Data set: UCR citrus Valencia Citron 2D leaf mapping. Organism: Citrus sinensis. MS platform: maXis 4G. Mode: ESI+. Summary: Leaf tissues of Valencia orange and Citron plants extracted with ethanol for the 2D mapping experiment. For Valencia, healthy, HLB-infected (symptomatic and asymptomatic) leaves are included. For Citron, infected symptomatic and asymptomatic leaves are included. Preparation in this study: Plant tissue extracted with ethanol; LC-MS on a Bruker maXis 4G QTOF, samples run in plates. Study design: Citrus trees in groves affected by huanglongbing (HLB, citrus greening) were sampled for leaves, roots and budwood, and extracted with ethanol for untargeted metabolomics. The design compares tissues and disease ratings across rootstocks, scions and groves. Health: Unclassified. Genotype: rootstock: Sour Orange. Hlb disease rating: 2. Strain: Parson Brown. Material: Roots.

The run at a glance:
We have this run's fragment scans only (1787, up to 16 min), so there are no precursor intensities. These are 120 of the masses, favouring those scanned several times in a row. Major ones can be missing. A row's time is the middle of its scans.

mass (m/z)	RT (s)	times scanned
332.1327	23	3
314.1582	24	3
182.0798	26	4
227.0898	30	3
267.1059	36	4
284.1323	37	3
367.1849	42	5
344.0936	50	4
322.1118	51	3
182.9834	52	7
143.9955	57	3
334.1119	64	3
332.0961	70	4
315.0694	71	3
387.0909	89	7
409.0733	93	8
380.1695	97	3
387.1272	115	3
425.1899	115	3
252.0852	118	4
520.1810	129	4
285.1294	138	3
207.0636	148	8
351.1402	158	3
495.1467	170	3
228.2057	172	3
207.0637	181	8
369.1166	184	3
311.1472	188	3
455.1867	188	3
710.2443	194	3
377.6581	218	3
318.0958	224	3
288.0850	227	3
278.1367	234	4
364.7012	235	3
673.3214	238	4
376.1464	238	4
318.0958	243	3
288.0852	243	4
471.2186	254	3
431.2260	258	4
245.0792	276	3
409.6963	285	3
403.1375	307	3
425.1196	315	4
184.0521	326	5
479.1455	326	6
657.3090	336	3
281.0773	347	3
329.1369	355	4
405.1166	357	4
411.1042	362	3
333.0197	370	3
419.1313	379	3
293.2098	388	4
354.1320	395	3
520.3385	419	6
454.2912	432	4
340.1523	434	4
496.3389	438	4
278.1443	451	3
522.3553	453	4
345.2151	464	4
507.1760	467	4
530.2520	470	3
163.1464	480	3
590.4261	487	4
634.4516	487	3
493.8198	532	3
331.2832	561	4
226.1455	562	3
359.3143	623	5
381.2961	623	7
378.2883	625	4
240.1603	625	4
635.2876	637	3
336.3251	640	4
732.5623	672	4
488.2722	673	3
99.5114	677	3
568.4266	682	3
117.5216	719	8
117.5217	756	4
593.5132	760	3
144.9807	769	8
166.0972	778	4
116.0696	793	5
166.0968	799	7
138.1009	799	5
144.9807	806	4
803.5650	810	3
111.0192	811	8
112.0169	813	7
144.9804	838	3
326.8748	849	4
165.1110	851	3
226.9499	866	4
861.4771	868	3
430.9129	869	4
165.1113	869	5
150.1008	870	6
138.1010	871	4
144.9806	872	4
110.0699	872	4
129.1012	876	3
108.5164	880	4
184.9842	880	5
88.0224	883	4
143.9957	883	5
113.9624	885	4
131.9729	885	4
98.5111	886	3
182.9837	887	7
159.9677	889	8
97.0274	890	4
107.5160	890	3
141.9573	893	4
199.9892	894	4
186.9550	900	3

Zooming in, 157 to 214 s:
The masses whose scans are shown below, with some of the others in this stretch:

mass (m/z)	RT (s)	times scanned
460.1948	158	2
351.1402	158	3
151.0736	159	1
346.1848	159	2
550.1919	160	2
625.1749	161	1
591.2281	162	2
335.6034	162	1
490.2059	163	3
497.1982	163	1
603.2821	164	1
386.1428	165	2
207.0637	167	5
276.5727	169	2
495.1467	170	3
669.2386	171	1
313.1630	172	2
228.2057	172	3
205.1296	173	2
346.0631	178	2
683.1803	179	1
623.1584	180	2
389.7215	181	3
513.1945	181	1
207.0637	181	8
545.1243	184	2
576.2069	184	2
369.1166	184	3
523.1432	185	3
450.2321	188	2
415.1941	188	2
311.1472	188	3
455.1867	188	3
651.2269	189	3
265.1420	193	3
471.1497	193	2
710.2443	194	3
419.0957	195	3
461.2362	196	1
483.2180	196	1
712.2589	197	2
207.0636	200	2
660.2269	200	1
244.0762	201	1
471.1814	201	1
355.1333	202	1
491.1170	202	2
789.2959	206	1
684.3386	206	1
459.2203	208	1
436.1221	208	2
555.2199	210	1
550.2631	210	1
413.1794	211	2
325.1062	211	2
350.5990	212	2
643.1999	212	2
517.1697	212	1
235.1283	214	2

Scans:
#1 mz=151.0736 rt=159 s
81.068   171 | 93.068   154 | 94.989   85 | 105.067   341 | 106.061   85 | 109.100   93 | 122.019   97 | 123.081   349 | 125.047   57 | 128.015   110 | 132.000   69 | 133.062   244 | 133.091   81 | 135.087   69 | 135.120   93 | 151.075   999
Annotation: Neutral losses: H2O to 133.062, CH2O2 to 105.067.

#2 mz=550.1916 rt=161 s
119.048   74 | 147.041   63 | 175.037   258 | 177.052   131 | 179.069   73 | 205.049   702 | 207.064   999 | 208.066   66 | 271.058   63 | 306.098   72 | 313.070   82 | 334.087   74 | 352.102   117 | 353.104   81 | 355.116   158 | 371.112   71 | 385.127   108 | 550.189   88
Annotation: Likely formula C26H31NO12 ([M+H]+, ion C26H32NO12+).
Annotated peaks: 550.189 = precursor | 355.116 = C20H19O6+ | 353.104 = C13H21O11+ | 352.102 = C16H18NO8+ | 313.070 = C17H13O6+ | 306.098 = C8H20NO11+ | 271.058 = C15H11O5+ | 207.064 = C11H11O4+ | 205.049 = C11H9O4+ | 179.069 = C10H11O3+ | 177.052 = C10H9O3+ | 175.037 = C10H7O3+ | 119.048 = C8H7O+
Ranked candidates for C26H31NO12 [M+H]+: COc1cc(C(O)C(CO)Oc2c(OC)cc(C=CC(=O)NC(CCC(=O)O)C(=O)O)cc2OC)ccc1O (in silico): 0.15 | something else: 0.85

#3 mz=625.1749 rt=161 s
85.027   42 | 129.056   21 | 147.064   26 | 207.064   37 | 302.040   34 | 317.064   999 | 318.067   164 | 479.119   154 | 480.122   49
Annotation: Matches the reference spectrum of isorhamnetin-3-O-rutinoside. Formula C28H32O16, ion [M+H]+, structure C1(Oc2c(-c3ccc(O)c(OC)c3)oc3cc(O)cc(O)c3c2=O)OC(COC2OC(C)C(O)C(O)C2O)C(O)C(O)C1O. Ambiguous: Isorhamnetin 3-O-neohesperidoside (COc1cc(-c2oc3cc(O)cc(O)c3c(=O)c2OC2OC(CO)C(O)C(O)C2OC2OC(C)C(O)C(O)C2O)ccc1O) fits too.
Annotated peaks: 317.064 = C16H13O7+ | 147.064 = C6H11O4+ | 85.027 = C4H5O2+

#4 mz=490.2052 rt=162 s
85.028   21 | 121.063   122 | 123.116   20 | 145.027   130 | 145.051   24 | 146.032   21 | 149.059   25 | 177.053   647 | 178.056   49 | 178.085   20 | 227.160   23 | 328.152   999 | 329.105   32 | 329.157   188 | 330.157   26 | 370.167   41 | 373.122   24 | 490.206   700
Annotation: Likely formula C25H31NO9 ([M+H]+, ion C25H32NO9+).
Annotated peaks: 490.206 = precursor | 328.152 = C19H22NO4+ | 177.053 = C10H9O3+ | 145.027 = C9H5O2+ | 121.063 = C8H9O+

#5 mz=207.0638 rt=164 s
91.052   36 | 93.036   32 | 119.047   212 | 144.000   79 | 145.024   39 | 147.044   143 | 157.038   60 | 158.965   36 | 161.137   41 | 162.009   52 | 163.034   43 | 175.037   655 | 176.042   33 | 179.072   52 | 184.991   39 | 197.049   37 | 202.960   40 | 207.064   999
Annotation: [M+H-H2O]+ of C11H12O5; best candidate, uncertain: Sinapic acid, COc1cc(C=CC(=O)O)cc(OC)c1O. A better scan would help confirm this.
Annotated peaks: 207.064 = precursor | 175.037 = C10H7O3+ (CH4O lost) | 147.044 = C9H7O2+ (C2H4O2 lost) | 119.047 = C8H7O+ (C3H4O3 lost) | 91.052 = C7H7+
Ranked candidates for C11H12O5 [M+H-H2O]+: Sinapic acid, COc1cc(C=CC(=O)O)cc(OC)c1O: 0.59 | something else: 0.41

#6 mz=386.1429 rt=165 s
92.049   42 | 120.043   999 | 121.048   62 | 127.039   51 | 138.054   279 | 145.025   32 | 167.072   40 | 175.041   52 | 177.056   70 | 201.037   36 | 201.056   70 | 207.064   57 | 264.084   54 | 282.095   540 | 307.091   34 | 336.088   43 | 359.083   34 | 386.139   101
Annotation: Likely formula C17H23NO9 ([M+H]+, ion C17H24NO9+).
Annotated peaks: 386.139 = precursor | 282.095 = C13H16NO6+ | 264.084 = C13H14NO5+ | 207.064 = C11H11O4+ | 138.054 = C7H8NO2+ | 127.039 = C6H7O3+ | 120.043 = C7H6NO+ | 92.049 = C6H6N+

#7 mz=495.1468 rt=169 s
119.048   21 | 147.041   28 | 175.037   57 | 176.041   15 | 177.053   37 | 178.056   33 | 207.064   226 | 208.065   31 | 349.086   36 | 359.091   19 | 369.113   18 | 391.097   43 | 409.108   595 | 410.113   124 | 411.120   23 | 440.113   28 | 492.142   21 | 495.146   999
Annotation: Likely COc1cc(C=CC(=O)OCC2OC(OC(C)(C)C(=O)O)C(O)C(O)C2O)cc(OC)c1O or a close isomer (C21H28O12, [M+Na]+).
Annotated peaks: 495.146 = precursor | 349.086 = C15H18NaO8+ | 207.064 = C11H11O4+ | 177.053 = C10H9O3+ | 175.037 = C10H7O3+ | 147.041 = C7H8NaO2+

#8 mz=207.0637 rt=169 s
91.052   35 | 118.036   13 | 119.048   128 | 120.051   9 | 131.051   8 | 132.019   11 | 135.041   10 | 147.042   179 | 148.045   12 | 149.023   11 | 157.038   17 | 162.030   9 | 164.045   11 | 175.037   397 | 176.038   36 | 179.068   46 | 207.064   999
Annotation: Ion formula C11H11O4+; adduct and structure open. May be an in-source fragment.
Annotated peaks: 207.064 = precursor | 179.068 = C10H11O3+ (CO lost) | 175.037 = C10H7O3+ (CH4O lost) | 147.042 = C9H7O2+ (C2H4O2 lost) | 119.048 = C8H7O+ (C3H4O3 lost) | 91.052 = C7H7+

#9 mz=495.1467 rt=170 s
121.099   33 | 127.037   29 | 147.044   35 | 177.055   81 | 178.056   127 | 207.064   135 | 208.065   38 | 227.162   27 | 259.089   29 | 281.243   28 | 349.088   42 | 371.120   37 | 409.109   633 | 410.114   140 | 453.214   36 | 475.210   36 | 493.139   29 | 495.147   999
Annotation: [M+Na]+ of C21H28O12; a weak lead is COc1cc(C=CC(=O)OCC2OC(OC(C)(C)C(=O)O)C(O)C(O)C2O)cc(OC)c1O or something close to it.
Annotated peaks: 495.147 = precursor | 227.162 = C13H23O3+ | 207.064 = C11H11O4+ | 147.044 = C9H7O2+ | 127.037 = C6H7O3+ | 121.099 = C9H13+

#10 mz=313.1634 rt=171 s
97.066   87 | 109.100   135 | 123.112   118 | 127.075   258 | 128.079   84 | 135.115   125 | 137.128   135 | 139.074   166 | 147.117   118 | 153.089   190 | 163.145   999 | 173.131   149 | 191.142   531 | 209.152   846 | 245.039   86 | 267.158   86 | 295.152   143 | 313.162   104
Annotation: Tentative composition C14H26NaO6+. This spectrum alone may not be enough to confirm it.
Annotated peaks: 313.162 = precursor | 209.152 = C13H21O2+ | 191.142 = C13H19O+ | 173.131 = C13H17+ | 153.089 = C9H13O2+ | 147.117 = C11H15+ | 139.074 = C8H11O2+ | 127.075 = C7H11O2+ | 109.100 = C8H13+

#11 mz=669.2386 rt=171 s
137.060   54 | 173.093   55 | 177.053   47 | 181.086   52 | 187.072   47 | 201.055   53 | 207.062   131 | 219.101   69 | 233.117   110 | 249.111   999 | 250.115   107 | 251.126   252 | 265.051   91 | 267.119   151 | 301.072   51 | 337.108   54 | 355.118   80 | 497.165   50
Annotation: Likely formula C31H40O16 ([M+H]+, ion C31H41O16+).
Annotated peaks: 497.165 = C23H29O12+ | 355.118 = C13H23O11+ | 337.108 = C13H21O10+ | 301.072 = C9H17O11+ | 267.119 = C14H19O5+ | 265.051 = C9H13O9+ | 251.126 = C14H19O4+ | 249.111 = C14H17O4+ | 233.117 = C14H17O3+ | 219.101 = C13H15O3+ | 207.062 = C11H11O4+ | 187.072 = C12H11O2+ | 177.053 = C10H9O3+ | 173.093 = C12H13O+
Ranked candidates for C31H40O16 [M+H]+: COc1cc(C2c3c(cc(OC)c(O)c3OC)CC(CO)C2COC2OC(COC(=O)CC(=O)O)C(O)C(O)C2O)cc(OC)c1O (in silico): 0.16 | COc1cc(C2c3c(cc(OC)c(O)c3OC)CC(COC3OC(COC(=O)CC(=O)O)C(O)C(O)C3O)C2CO)cc(OC)c1O (in silico): 0.04 | something else: 0.80

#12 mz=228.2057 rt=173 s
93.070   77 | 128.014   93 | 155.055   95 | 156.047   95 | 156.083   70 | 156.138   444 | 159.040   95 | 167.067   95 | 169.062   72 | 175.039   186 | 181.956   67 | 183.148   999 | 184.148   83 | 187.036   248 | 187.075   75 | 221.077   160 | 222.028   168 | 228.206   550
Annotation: Neutral losses: C2H7N to 183.148. Small ions: 156.138 C9H18NO+.

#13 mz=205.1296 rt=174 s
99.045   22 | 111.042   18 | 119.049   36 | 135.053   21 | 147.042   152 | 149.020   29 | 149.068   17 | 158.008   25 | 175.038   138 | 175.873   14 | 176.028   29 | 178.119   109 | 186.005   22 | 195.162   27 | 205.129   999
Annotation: Tentative composition C10H18N2NaO+. A better scan would help confirm this.

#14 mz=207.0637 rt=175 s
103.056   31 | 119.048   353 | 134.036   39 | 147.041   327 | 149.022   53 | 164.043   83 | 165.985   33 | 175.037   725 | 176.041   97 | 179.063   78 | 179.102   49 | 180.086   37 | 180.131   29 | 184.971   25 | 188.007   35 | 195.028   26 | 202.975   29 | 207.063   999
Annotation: [M+H-H2O]+ of C11H12O5; best candidate, uncertain: Sinapic acid, COc1cc(C=CC(=O)O)cc(OC)c1O. A better scan would help confirm this.
Annotated peaks: 207.063 = precursor | 175.037 = C10H7O3+ (CH4O lost) | 149.022 = C8H5O3+ (C3H6O lost) | 147.041 = C9H7O2+ (C2H4O2 lost) | 119.048 = C8H7O+ (C3H4O3 lost)
Ranked candidates for C11H12O5 [M+H-H2O]+: Sinapic acid, COc1cc(C=CC(=O)O)cc(OC)c1O: 0.59 | something else: 0.41

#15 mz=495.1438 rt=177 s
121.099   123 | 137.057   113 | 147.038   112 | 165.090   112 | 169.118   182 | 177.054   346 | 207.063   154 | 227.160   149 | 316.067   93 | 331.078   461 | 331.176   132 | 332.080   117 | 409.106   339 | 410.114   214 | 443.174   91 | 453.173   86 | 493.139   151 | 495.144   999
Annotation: [M+Na]+ of C21H28O12; a weak lead is COc1cc(C=CC(=O)OCC2OC(OC(C)(C)C(=O)O)C(O)C(O)C2O)cc(OC)c1O or something close to it. A better scan would help confirm this.
Annotated peaks: 331.078 = C15H16NaO7+ | 177.054 = C10H9O3+ | 169.118 = C8H18NaO2+ | 165.090 = C10H13O2+ | 121.099 = C9H13+

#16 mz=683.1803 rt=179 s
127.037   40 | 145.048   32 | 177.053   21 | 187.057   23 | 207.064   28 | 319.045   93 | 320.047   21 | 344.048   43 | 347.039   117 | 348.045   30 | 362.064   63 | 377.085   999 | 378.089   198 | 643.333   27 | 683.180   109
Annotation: Likely formula C30H34O18 ([M+H]+, ion C30H35O18+).
Annotated peaks: 683.180 = precursor | 377.085 = C18H17O9+ | 347.039 = C16H11O9+ | 319.045 = C15H11O8+

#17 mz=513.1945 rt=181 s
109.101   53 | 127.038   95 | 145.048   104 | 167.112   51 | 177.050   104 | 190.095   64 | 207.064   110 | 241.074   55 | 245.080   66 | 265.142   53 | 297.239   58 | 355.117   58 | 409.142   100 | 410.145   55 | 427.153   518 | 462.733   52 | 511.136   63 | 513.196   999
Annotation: Small ions: 109.101 C8H13+.

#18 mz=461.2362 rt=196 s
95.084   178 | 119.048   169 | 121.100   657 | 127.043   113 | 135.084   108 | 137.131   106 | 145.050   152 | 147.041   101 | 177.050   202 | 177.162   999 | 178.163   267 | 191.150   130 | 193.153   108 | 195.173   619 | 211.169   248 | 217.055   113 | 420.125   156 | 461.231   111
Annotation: Tentative composition C22H37O10+.
Annotated peaks: 461.231 = precursor | 217.055 = C5H13O9+ | 211.169 = C13H23O2+ | 195.173 = C13H23O+ | 177.162 = C13H21+ | 137.131 = C10H17+ | 121.100 = C9H13+ | 119.048 = C8H7O+ | 95.084 = C7H11+

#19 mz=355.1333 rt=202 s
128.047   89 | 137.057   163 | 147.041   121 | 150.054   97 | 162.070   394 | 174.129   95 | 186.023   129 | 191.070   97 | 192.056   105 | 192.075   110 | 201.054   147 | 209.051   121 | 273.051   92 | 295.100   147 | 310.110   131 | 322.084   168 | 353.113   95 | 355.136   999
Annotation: Neutral losses: CH3NO to 310.110.

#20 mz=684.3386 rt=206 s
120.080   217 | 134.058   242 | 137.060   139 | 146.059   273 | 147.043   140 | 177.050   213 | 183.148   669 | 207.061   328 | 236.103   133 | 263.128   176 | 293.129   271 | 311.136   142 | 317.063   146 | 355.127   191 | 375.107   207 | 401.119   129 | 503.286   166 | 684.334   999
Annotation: Tentative composition C38H46N5O7+.
Annotated peaks: 684.334 = precursor | 401.119 = C22H17N4O4+ | 311.136 = C18H19N2O3+ | 293.129 = C23H17+ | 207.061 = C6H11N2O6+ | 183.148 = C10H19N2O+ | 177.050 = C5H9N2O5+ | 147.043 = C9H7O2+ | 146.059 = C9H8NO+ | 137.060 = C8H9O2+ | 134.058 = C8H8NO+ | 120.080 = C8H10N+

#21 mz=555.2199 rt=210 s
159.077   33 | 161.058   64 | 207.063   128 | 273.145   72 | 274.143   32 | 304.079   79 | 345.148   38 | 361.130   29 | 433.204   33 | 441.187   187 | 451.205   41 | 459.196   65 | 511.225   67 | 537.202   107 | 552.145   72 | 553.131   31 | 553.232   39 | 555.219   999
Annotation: Tentative composition C28H36NaO10+.
Annotated peaks: 555.219 = precursor | 537.202 = C28H34NaO9+ (H2O lost) | 511.225 = C27H36NaO8+ (CO2 lost) | 345.148 = C14H26NaO8+ | 161.058 = C10H9O2+ | 159.077 = C9H12NaO+

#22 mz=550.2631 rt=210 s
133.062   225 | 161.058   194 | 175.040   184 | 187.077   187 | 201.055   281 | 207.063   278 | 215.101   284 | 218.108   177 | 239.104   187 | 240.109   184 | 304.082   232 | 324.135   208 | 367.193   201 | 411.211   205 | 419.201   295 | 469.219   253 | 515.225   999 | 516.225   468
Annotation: Tentative composition C28H40NO10+. Another ion of the same compound would help confirm this.
Annotated peaks: 515.225 = C28H35O9+ (H2O + NH3 lost) | 469.219 = C27H33O7+ | 419.201 = C23H31O7+ | 411.211 = C25H31O5+ | 367.193 = C16H31O9+ | 304.082 = C15H14NO6+ | 239.104 = C16H15O2+ | 207.063 = C11H11O4+ | 161.058 = C10H9O2+

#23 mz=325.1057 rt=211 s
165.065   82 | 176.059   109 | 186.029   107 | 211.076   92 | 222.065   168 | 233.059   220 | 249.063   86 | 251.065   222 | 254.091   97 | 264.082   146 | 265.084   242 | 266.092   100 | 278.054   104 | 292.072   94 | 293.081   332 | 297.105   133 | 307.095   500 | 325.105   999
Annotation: Tentative composition C19H17O5+.
Annotated peaks: 325.105 = precursor | 307.095 = C19H15O4+ (H2O lost) | 293.081 = C18H13O4+ (CH4O lost) | 265.084 = C17H13O3+ (C2H4O2 lost) | 233.059 = C16H9O2+ (C3H8O3 lost)

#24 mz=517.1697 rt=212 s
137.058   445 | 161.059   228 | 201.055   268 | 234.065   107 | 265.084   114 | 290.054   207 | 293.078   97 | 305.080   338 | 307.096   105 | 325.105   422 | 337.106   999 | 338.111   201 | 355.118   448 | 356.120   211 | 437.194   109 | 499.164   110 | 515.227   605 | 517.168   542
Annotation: Ion formula C26H29O11+; adduct and structure open.
Annotated peaks: 517.168 = precursor | 337.106 = C20H17O5+ | 325.105 = C19H17O5+ | 307.096 = C19H15O4+ | 305.080 = C19H13O4+ | 293.078 = C18H13O4+ | 265.084 = C17H13O3+ | 161.059 = C10H9O2+ | 137.058 = C8H9O2+

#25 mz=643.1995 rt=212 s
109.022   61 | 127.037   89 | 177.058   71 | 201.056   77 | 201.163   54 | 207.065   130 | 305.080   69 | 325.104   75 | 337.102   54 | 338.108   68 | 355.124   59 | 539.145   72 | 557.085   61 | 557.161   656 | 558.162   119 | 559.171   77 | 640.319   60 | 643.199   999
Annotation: Likely COc1cc(C2Oc3c(OC)cc(C=CC(=O)OCC4OC(OC(C)(C)C(=O)O)C(O)C(O)C4O)cc3C2CO)ccc1O or a close isomer (C30H36O14, [M+Na]+).
Annotated peaks: 643.199 = precursor | 559.171 = C26H32NaO12+ (C4H4O2 lost) | 557.085 = C24H22NaO14+ (C6H14 lost) | 355.124 = C22H20NaO3+ | 207.065 = C11H11O4+ | 201.163 = C15H21+ | 127.037 = C6H7O3+

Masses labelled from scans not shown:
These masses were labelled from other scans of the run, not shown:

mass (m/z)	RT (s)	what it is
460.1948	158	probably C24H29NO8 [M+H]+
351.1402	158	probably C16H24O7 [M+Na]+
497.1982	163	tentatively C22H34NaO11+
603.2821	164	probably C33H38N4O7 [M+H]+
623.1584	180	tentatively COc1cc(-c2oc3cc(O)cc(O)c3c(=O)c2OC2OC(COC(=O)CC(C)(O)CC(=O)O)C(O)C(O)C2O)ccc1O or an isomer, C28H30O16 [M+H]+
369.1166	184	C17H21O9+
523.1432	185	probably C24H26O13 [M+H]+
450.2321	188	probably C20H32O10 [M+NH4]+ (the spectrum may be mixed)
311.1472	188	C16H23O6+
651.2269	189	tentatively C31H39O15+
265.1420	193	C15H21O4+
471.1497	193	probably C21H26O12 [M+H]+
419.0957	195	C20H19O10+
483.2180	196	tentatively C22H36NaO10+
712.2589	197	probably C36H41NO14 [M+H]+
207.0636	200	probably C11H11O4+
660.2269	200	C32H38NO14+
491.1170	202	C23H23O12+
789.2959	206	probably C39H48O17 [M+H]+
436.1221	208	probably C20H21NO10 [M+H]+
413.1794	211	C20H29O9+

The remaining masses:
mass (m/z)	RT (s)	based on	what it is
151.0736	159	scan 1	unknown
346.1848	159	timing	probably [M+NH4]+ of the molecule that gives 351.1402 (C16H24O7)
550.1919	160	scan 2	probably C26H31NO12 [M+H]+
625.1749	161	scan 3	putatively isorhamnetin-3-O-rutinoside or an isomer, C28H32O16 [M+H]+
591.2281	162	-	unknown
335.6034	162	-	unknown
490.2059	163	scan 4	probably C25H31NO9 [M+H]+
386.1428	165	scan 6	probably C17H23NO9 [M+H]+
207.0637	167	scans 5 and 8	tentatively Sinapic acid, C11H12O5 [M+H-H2O]+
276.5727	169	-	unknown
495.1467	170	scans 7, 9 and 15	likely COc1cc(C=CC(=O)OCC2OC(OC(C)(C)C(=O)O)C(O)C(O)C2O)cc(OC)c1O or an isomer, C21H28O12 [M+Na]+
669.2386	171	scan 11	probably C31H40O16 [M+H]+
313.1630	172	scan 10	tentatively C14H26NaO6+
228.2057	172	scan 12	unknown
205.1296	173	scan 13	tentatively C10H18N2NaO+
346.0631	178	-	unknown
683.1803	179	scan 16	probably C30H34O18 [M+H]+
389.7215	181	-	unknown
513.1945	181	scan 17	unknown
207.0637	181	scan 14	tentatively Sinapic acid, C11H12O5 [M+H-H2O]+
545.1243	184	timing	probably [M+Na]+ of the molecule that gives 523.1432 (C24H26O13)
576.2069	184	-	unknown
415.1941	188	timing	probably [M+H-H2O]+ of the molecule that gives 450.2321 (C20H32O10)
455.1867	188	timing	probably [M+Na]+ of the molecule that gives 450.2321 (C20H32O10)
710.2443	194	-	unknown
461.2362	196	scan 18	tentatively C22H37O10+
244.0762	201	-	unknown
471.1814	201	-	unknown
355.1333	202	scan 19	unknown
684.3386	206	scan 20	tentatively C38H46N5O7+
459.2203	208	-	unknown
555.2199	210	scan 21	tentatively C28H36NaO10+
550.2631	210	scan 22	tentatively C28H40NO10+
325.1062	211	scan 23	tentatively C19H17O5+
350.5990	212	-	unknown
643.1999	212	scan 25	likely COc1cc(C2Oc3c(OC)cc(C=CC(=O)OCC4OC(OC(C)(C)C(=O)O)C(O)C(O)C4O)cc3C2CO)ccc1O or an isomer, C30H36O14 [M+Na]+
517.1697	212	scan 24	C26H29O11+
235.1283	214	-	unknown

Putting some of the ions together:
- At 158 s, 2 masses probably come from one molecule, C16H24O7: 351.1402 [M+Na]+ and 346.1848 [M+NH4]+.
- At 185 s, 2 masses probably come from one molecule, C24H26O13: 523.1432 [M+H]+ and 545.1243 [M+Na]+.
- At 188 s, 3 masses probably come from one molecule, C20H32O10: 450.2321 [M+NH4]+, 455.1867 [M+Na]+ and 415.1941 [M+H-H2O]+.